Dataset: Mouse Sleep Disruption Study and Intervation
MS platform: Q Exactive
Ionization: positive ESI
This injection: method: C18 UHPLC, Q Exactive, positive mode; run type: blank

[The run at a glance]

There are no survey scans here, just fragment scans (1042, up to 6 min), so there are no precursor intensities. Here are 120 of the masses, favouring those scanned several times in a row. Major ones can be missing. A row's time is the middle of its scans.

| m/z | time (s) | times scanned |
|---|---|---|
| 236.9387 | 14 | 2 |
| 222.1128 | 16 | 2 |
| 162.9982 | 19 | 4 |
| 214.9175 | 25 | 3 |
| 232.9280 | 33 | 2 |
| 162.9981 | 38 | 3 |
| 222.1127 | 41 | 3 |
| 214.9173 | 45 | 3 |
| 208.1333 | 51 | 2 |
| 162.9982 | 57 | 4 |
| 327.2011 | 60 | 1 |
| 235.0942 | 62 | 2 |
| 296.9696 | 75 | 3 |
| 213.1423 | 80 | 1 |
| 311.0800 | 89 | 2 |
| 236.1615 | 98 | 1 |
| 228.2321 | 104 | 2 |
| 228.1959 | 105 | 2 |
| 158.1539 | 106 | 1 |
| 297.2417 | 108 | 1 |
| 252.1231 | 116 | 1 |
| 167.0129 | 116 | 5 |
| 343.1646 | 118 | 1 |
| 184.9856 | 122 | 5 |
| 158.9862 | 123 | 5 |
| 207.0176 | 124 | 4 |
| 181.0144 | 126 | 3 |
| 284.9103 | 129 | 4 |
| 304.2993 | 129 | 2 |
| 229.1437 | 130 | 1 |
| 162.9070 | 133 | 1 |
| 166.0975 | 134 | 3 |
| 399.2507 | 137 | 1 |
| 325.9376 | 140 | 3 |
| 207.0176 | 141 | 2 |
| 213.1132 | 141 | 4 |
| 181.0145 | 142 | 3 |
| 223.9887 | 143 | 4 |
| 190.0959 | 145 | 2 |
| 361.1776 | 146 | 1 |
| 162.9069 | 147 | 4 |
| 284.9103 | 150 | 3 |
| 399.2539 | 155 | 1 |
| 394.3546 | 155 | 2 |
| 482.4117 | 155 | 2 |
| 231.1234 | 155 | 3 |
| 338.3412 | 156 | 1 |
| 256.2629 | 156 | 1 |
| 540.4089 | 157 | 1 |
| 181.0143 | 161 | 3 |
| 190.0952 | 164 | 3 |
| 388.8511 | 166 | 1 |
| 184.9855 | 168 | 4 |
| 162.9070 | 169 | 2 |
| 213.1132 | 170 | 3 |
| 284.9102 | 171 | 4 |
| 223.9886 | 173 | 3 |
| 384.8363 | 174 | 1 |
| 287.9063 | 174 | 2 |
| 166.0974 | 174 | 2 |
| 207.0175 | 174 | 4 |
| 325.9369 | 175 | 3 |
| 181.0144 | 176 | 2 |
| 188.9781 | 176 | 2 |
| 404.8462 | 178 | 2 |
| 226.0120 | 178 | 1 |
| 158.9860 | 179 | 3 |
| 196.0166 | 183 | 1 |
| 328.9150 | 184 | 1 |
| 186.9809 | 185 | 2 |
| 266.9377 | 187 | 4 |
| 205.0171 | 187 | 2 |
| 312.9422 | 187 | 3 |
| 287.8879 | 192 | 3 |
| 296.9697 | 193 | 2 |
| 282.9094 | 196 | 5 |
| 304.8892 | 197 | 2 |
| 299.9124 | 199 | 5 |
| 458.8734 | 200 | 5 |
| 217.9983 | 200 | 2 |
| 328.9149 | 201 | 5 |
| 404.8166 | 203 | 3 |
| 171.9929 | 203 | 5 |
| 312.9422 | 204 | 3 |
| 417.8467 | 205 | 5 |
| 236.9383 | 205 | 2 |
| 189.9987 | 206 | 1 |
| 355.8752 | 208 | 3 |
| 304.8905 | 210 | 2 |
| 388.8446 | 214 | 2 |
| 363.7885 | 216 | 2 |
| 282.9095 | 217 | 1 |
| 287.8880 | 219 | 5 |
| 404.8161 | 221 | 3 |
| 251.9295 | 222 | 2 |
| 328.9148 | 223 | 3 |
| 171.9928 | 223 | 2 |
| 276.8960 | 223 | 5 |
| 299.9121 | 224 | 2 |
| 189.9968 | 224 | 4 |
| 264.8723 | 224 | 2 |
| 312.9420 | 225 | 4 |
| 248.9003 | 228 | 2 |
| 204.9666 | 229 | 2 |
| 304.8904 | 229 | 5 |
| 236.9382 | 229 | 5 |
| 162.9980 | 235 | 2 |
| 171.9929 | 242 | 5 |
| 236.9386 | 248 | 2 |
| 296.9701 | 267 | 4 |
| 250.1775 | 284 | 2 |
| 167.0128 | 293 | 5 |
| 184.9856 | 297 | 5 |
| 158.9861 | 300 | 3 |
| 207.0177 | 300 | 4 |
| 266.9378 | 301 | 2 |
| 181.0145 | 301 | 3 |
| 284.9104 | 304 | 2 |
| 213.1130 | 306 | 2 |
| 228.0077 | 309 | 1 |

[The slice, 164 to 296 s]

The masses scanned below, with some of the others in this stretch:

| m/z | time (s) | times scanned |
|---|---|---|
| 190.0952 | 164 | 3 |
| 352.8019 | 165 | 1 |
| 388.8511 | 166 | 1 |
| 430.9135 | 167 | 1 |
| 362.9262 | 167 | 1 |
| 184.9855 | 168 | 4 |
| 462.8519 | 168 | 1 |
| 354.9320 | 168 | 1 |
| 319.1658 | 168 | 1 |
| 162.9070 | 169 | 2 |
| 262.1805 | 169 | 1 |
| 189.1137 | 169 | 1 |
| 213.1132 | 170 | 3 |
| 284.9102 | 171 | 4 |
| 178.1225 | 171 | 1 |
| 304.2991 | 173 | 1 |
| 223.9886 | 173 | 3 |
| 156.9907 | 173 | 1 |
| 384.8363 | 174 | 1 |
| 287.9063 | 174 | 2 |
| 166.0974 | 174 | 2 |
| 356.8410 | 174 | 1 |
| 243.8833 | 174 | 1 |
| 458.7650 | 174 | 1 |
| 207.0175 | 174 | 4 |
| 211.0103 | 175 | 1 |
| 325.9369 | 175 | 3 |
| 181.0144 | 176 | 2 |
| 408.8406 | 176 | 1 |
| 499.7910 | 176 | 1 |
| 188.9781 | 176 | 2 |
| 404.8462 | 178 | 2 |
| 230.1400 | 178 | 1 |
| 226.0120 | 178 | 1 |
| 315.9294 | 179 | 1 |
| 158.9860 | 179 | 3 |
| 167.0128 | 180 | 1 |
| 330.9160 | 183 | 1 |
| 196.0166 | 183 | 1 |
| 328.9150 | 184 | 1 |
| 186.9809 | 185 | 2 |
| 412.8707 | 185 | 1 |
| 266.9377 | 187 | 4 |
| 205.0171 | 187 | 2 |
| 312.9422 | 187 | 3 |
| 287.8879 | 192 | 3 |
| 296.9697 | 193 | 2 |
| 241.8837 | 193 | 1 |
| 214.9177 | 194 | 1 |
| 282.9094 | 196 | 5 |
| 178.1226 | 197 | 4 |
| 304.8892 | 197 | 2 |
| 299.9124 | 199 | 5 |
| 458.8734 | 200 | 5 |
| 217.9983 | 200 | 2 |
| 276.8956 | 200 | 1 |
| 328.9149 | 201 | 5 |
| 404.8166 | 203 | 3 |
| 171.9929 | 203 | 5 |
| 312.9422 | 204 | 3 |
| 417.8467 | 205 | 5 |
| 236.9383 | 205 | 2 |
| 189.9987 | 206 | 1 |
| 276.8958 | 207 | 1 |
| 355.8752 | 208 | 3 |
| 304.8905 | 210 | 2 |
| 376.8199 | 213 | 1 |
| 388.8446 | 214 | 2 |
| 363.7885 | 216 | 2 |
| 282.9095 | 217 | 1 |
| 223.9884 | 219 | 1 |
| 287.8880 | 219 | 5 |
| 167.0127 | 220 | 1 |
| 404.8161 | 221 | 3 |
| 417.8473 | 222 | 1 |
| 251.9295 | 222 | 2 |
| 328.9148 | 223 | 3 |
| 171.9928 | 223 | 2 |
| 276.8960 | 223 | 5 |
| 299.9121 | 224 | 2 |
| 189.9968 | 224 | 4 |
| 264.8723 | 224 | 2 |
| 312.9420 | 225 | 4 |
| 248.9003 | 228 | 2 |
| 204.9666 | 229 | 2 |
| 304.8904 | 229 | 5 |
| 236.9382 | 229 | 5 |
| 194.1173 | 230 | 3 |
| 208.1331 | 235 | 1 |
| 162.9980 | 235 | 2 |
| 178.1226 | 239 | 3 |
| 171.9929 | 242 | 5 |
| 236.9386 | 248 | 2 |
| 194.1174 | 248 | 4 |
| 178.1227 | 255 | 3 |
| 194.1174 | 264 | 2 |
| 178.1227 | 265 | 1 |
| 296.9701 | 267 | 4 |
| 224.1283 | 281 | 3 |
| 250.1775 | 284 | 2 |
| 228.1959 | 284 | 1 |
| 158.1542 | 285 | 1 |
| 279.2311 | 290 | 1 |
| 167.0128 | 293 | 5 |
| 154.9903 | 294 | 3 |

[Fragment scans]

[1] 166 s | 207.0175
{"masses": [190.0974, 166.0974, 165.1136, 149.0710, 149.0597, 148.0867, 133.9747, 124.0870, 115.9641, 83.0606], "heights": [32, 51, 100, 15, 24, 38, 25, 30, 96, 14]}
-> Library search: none. No formula scored well.

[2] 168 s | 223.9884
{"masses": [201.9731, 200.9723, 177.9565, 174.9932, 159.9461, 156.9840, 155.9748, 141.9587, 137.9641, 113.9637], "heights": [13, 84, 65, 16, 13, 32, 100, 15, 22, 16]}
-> Likely inorganic or metal-containing ion.

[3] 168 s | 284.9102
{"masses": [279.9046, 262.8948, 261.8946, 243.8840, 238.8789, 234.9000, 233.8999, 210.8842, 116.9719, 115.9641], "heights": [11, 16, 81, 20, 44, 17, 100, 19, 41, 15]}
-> Likely inorganic or metal-containing ion.

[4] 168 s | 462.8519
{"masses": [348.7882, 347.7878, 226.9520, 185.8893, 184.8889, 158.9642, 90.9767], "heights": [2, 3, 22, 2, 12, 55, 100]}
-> Reads as salt cluster ion (C4H8O10Cl2Na6K+).

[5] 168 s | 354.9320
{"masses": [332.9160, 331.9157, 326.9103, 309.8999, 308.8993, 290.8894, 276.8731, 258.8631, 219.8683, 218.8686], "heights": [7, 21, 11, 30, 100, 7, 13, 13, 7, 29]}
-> Likely inorganic or metal-containing ion.

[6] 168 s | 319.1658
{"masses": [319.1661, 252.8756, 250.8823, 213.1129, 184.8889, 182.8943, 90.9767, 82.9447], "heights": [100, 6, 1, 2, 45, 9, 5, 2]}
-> Tentative composition C17H23N2O4+. A better scan would help confirm this.

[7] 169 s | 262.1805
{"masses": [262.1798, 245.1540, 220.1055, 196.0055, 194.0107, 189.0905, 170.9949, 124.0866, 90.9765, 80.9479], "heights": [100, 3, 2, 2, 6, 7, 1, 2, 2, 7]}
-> The ion is C16H24NO2+. A better scan would help confirm this.

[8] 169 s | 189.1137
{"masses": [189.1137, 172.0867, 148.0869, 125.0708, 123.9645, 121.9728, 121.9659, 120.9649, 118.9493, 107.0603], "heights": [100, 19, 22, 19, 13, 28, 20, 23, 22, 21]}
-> The ion is C10H13N4+. A better scan would help confirm this.

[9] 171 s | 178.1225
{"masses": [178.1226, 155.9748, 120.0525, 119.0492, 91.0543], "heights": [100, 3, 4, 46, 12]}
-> The ion is C11H16NO+.
Peaks:
- 91.0543 C7H7+ (C4H9NO lost)
- 119.0492 C8H7O+ (C3H9N lost)
- 178.1226 C11H16NO+ (precursor)

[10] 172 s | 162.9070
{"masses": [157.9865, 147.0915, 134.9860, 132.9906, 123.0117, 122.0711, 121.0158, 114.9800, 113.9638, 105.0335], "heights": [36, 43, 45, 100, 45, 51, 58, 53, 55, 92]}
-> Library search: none. No formula scored well.

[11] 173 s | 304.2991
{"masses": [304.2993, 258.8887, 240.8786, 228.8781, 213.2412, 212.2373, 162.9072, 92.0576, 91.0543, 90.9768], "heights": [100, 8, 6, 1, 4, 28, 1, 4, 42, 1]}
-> Benzododecinium, CCCCCCCCCCCC[N+](C)(C)Cc1ccccc1 or a close isomer (C21H38N, [M]+). Class: Benzene and substituted derivatives. A better scan would help confirm this.
Peaks:
- 91.0543 C7H7+
- 212.2373 C14H30N+ (C7H8 lost)
- 304.2993 C21H38N+ (precursor)

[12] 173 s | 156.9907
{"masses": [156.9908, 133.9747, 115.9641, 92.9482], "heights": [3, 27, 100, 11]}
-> Likely inorganic or metal-containing ion. A better scan would help confirm this.

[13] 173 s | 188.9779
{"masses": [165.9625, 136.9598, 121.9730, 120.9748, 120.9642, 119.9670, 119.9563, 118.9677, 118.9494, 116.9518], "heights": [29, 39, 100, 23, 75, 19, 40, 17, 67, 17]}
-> Likely inorganic or metal-containing ion.

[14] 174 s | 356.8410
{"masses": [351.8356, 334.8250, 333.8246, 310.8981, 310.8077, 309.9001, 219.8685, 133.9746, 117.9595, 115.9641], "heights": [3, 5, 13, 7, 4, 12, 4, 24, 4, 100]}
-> Likely inorganic or metal-containing ion.

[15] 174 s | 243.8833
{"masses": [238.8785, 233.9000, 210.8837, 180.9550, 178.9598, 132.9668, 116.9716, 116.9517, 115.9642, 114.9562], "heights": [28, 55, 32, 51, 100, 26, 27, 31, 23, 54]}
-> Likely inorganic or metal-containing ion.

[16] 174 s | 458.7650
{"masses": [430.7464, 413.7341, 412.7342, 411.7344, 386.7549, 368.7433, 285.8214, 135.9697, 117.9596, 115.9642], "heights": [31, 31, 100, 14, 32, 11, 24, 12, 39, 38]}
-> Likely inorganic or metal-containing ion.

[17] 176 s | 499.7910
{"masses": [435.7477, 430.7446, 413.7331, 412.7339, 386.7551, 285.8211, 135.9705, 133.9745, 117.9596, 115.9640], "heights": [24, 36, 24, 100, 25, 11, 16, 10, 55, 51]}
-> Likely inorganic or metal-containing ion.

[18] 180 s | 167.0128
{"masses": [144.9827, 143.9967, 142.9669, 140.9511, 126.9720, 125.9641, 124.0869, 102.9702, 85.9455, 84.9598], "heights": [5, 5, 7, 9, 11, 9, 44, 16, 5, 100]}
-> Likely inorganic or metal-containing ion.

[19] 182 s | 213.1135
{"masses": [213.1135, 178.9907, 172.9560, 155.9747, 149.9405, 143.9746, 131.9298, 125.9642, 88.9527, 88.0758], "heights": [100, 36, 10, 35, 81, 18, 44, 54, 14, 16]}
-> Likely inorganic or metal-containing ion. A better scan would help confirm this.

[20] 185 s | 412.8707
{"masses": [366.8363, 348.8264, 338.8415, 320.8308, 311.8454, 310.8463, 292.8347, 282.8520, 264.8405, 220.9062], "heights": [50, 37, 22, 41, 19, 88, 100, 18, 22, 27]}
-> Likely inorganic or metal-containing ion.

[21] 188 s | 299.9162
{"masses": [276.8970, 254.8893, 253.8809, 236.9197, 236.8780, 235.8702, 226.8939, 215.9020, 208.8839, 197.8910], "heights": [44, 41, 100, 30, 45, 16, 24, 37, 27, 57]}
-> Likely inorganic or metal-containing ion.

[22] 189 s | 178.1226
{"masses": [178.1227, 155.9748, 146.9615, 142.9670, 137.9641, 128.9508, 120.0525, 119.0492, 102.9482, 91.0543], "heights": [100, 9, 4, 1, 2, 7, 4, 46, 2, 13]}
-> The ion is C11H16NO+.
Peaks:
- 91.0543 C7H7+ (C4H9NO lost)
- 119.0492 C8H7O+ (C3H9N lost)
- 178.1227 C11H16NO+ (precursor)

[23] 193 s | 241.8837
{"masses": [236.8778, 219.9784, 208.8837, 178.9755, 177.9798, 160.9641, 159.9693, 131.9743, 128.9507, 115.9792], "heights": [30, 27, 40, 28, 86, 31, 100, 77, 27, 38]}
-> Likely inorganic or metal-containing ion.

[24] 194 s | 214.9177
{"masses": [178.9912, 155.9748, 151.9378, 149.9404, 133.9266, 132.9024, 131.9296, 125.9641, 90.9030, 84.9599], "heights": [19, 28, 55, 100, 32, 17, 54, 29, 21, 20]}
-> Likely inorganic or metal-containing ion.

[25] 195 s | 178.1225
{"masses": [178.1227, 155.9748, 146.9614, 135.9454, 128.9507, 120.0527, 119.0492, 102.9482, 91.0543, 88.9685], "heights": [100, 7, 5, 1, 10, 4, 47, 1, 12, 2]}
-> The ion is C11H16NO+.
Peaks:
- 91.0543 C7H7+ (C4H9NO lost)
- 119.0492 C8H7O+ (C3H9N lost)
- 178.1227 C11H16NO+ (precursor)

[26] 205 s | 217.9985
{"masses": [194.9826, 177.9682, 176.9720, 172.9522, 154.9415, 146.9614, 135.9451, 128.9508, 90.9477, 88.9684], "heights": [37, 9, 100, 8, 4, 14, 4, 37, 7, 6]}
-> Likely inorganic or metal-containing ion.

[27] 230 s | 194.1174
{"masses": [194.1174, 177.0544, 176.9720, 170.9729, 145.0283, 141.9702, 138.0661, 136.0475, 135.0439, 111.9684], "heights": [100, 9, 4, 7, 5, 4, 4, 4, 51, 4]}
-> The ion is C11H16NO2+.
Peaks:
- 135.0439 C8H7O2+ (C3H9N lost)
- 194.1174 C11H16NO2+ (precursor)

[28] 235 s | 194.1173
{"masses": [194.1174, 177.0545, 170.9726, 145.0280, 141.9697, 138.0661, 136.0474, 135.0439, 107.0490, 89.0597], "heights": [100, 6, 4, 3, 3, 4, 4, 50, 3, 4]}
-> The ion is C11H16NO2+.
Peaks:
- 107.0490 C7H7O+ (C4H9NO lost)
- 135.0439 C8H7O2+ (C3H9N lost)
- 194.1174 C11H16NO2+ (precursor)

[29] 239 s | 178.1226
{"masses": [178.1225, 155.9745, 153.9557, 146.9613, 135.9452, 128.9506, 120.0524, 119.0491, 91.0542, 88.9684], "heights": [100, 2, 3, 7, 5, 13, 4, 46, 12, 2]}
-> The ion is C11H16NO+.
Peaks:
- 91.0542 C7H7+ (C4H9NO lost)
- 119.0491 C8H7O+ (C3H9N lost)
- 178.1225 C11H16NO+ (precursor)

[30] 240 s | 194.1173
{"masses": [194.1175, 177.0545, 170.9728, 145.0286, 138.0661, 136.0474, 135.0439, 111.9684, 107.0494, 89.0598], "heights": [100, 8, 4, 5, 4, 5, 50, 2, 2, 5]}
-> The ion is C11H16NO2+.
Peaks:
- 107.0494 C7H7O+ (C4H9NO lost)
- 135.0439 C8H7O2+ (C3H9N lost)
- 194.1175 C11H16NO2+ (precursor)

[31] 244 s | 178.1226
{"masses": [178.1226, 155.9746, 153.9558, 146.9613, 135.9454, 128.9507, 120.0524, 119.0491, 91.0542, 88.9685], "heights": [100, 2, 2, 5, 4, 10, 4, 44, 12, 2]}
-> The ion is C11H16NO+.
Peaks:
- 91.0542 C7H7+ (C4H9NO lost)
- 119.0491 C8H7O+ (C3H9N lost)
- 178.1226 C11H16NO+ (precursor)

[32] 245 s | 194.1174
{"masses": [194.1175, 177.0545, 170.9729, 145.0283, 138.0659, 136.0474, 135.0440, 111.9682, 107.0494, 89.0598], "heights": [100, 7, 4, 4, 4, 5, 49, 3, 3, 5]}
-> The ion is C11H16NO2+.
Peaks:
- 107.0494 C7H7O+ (C4H9NO lost)
- 135.0440 C8H7O2+ (C3H9N lost)
- 194.1175 C11H16NO2+ (precursor)

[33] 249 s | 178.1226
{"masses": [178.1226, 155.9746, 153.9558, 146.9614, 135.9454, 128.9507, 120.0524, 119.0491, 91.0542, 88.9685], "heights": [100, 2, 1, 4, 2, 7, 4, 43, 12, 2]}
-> The ion is C11H16NO+.
Peaks:
- 91.0542 C7H7+ (C4H9NO lost)
- 119.0491 C8H7O+ (C3H9N lost)
- 178.1226 C11H16NO+ (precursor)

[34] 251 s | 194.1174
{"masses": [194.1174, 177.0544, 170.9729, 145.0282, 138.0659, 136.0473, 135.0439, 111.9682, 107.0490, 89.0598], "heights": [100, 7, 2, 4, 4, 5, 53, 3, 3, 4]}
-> The ion is C11H16NO2+.
Peaks:
- 107.0490 C7H7O+ (C4H9NO lost)
- 135.0439 C8H7O2+ (C3H9N lost)
- 194.1174 C11H16NO2+ (precursor)

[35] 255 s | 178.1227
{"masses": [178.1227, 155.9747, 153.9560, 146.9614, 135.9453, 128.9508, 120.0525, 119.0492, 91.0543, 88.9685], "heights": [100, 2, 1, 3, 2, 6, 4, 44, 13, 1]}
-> The ion is C11H16NO+.
Peaks:
- 91.0543 C7H7+ (C4H9NO lost)
- 119.0492 C8H7O+ (C3H9N lost)
- 178.1227 C11H16NO+ (precursor)

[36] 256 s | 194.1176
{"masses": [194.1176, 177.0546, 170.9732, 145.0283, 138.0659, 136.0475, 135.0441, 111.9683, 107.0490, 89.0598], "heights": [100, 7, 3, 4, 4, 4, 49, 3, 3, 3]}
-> The ion is C11H16NO2+.
Peaks:
- 107.0490 C7H7O+ (C4H9NO lost)
- 135.0441 C8H7O2+ (C3H9N lost)
- 194.1176 C11H16NO2+ (precursor)

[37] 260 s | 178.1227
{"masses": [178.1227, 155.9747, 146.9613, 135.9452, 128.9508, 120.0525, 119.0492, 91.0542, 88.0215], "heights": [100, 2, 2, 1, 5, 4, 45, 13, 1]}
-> The ion is C11H16NO+.
Peaks:
- 91.0542 C7H7+ (C4H9NO lost)
- 119.0492 C8H7O+ (C3H9N lost)
- 178.1227 C11H16NO+ (precursor)

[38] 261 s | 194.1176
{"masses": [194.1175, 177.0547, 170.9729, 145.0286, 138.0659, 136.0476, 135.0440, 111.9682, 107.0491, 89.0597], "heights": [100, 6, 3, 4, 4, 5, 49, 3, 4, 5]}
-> The ion is C11H16NO2+.
Peaks:
- 107.0491 C7H7O+ (C4H9NO lost)
- 135.0440 C8H7O2+ (C3H9N lost)
- 194.1175 C11H16NO2+ (precursor)

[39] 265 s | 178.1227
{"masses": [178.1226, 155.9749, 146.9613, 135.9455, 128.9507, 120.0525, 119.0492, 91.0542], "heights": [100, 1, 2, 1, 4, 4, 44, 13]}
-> The ion is C11H16NO+.
Peaks:
- 91.0542 C7H7+ (C4H9NO lost)
- 119.0492 C8H7O+ (C3H9N lost)
- 178.1226 C11H16NO+ (precursor)

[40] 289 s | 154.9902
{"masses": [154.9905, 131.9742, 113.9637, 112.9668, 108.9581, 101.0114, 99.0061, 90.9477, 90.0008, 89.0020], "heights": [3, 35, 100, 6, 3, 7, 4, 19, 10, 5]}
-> Likely inorganic or metal-containing ion.

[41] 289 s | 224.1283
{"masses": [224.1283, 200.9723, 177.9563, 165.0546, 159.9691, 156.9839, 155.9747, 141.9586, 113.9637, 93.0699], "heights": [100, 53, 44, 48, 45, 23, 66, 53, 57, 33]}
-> The ion is C12H18NO3+. A better scan would help confirm this. Much of the strong signal is not assigned to this ion.

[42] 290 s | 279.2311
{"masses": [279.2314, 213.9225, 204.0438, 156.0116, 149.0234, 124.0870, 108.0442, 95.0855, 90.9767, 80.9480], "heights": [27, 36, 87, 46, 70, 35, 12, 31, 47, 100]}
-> The ion is C18H31O2+. A better scan would help confirm this. Much of the strong signal is not assigned to this ion.

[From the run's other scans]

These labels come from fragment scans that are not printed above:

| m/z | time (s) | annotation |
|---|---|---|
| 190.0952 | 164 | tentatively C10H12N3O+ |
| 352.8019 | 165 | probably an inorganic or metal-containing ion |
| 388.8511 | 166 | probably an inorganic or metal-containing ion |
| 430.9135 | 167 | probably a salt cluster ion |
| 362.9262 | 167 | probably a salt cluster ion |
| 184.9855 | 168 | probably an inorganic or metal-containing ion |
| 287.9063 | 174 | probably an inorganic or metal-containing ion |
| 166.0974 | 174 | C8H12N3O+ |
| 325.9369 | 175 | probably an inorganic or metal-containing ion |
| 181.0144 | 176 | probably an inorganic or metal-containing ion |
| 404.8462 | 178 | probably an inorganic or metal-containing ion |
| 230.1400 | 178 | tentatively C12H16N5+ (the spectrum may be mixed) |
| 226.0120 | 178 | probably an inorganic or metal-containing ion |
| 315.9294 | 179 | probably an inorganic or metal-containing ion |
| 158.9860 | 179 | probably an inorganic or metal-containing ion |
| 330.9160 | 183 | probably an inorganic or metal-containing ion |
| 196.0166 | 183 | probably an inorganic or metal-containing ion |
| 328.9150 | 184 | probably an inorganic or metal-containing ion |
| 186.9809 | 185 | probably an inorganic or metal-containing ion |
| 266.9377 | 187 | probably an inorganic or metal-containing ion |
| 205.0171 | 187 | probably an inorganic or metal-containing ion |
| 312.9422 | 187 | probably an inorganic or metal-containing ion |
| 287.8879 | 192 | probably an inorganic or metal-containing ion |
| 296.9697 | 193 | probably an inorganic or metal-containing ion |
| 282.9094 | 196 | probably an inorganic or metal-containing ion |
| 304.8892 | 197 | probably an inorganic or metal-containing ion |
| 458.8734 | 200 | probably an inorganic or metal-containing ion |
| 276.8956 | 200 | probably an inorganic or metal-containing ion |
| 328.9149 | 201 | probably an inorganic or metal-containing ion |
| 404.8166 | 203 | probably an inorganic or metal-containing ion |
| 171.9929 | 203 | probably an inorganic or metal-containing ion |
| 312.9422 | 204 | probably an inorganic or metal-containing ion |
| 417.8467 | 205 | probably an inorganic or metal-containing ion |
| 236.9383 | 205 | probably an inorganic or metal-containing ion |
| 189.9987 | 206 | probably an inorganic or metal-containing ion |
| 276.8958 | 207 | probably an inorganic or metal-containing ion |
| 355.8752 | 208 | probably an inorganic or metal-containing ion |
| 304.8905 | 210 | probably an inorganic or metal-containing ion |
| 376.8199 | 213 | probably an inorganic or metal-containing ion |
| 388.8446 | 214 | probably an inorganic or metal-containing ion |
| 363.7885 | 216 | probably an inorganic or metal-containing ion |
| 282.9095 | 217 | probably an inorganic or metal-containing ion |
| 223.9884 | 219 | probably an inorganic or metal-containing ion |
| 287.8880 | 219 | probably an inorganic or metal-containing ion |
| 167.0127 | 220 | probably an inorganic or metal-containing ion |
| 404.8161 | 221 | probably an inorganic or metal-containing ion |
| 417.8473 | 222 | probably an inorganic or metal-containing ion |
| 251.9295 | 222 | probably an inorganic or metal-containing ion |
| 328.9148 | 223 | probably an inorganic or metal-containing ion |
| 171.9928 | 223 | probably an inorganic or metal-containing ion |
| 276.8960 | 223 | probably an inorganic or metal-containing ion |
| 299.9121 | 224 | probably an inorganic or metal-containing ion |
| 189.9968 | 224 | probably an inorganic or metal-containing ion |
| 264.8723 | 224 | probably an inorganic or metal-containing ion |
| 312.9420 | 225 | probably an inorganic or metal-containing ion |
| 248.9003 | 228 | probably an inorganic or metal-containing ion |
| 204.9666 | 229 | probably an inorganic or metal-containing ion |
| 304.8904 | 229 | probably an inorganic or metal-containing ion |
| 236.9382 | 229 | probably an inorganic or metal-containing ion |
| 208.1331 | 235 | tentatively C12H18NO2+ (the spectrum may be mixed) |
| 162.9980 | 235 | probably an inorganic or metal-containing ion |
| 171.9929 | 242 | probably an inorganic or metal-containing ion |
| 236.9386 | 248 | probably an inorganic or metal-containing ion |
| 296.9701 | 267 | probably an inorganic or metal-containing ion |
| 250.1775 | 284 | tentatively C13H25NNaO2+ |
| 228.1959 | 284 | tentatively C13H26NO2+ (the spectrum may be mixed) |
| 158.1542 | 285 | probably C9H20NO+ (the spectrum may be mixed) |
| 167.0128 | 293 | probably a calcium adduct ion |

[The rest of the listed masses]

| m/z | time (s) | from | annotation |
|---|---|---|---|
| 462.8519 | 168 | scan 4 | probably a salt cluster ion |
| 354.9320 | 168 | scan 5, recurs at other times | probably an inorganic or metal-containing ion (perhaps background, or a peak's tail) |
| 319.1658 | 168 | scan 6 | tentatively C17H23N2O4+ |
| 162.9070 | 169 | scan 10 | unlabelled |
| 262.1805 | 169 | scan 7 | probably C16H24NO2+ |
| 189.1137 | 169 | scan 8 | probably C10H13N4+ |
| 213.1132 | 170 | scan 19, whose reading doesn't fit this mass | unlabelled |
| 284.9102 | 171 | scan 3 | probably an inorganic or metal-containing ion |
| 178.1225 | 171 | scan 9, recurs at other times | C11H16NO+ (perhaps background, or a peak's tail) |
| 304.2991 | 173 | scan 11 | likely Benzododecinium or an isomer, C21H38N [M]+, usually a lab contaminant |
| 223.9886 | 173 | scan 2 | probably an inorganic or metal-containing ion |
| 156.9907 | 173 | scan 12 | probably an inorganic or metal-containing ion |
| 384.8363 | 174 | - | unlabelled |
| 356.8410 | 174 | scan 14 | probably an inorganic or metal-containing ion |
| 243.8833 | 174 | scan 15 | probably an inorganic or metal-containing ion |
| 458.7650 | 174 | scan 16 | probably an inorganic or metal-containing ion |
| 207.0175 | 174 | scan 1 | unlabelled |
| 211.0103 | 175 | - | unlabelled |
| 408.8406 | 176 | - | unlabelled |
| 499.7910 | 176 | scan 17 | probably an inorganic or metal-containing ion |
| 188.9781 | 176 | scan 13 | probably an inorganic or metal-containing ion |
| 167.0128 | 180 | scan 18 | probably an inorganic or metal-containing ion |
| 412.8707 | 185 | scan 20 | probably an inorganic or metal-containing ion |
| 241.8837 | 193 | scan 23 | probably an inorganic or metal-containing ion |
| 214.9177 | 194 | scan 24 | probably an inorganic or metal-containing ion |
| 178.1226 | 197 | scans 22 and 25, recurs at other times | C11H16NO+ (perhaps background, or a peak's tail) |
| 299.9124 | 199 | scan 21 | probably an inorganic or metal-containing ion |
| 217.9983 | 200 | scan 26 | probably an inorganic or metal-containing ion |
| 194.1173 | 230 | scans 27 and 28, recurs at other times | C11H16NO2+ (perhaps background, or a peak's tail) |
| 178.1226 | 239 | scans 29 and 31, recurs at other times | C11H16NO+ (perhaps background, or a peak's tail) |
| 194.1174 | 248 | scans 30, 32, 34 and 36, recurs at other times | C11H16NO2+ (perhaps background, or a peak's tail) |
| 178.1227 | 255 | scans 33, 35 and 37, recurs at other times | C11H16NO+ (perhaps background, or a peak's tail) |
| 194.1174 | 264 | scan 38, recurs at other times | C11H16NO2+ (perhaps background, or a peak's tail) |
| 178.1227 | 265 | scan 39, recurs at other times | C11H16NO+ (perhaps background, or a peak's tail) |
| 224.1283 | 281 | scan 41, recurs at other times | probably C12H18NO3+ (the spectrum may be mixed) (perhaps background, or a peak's tail) |
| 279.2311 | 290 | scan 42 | probably C18H31O2+ (the spectrum may be mixed) |
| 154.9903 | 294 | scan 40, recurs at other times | probably an inorganic or metal-containing ion (perhaps background, or a peak's tail) |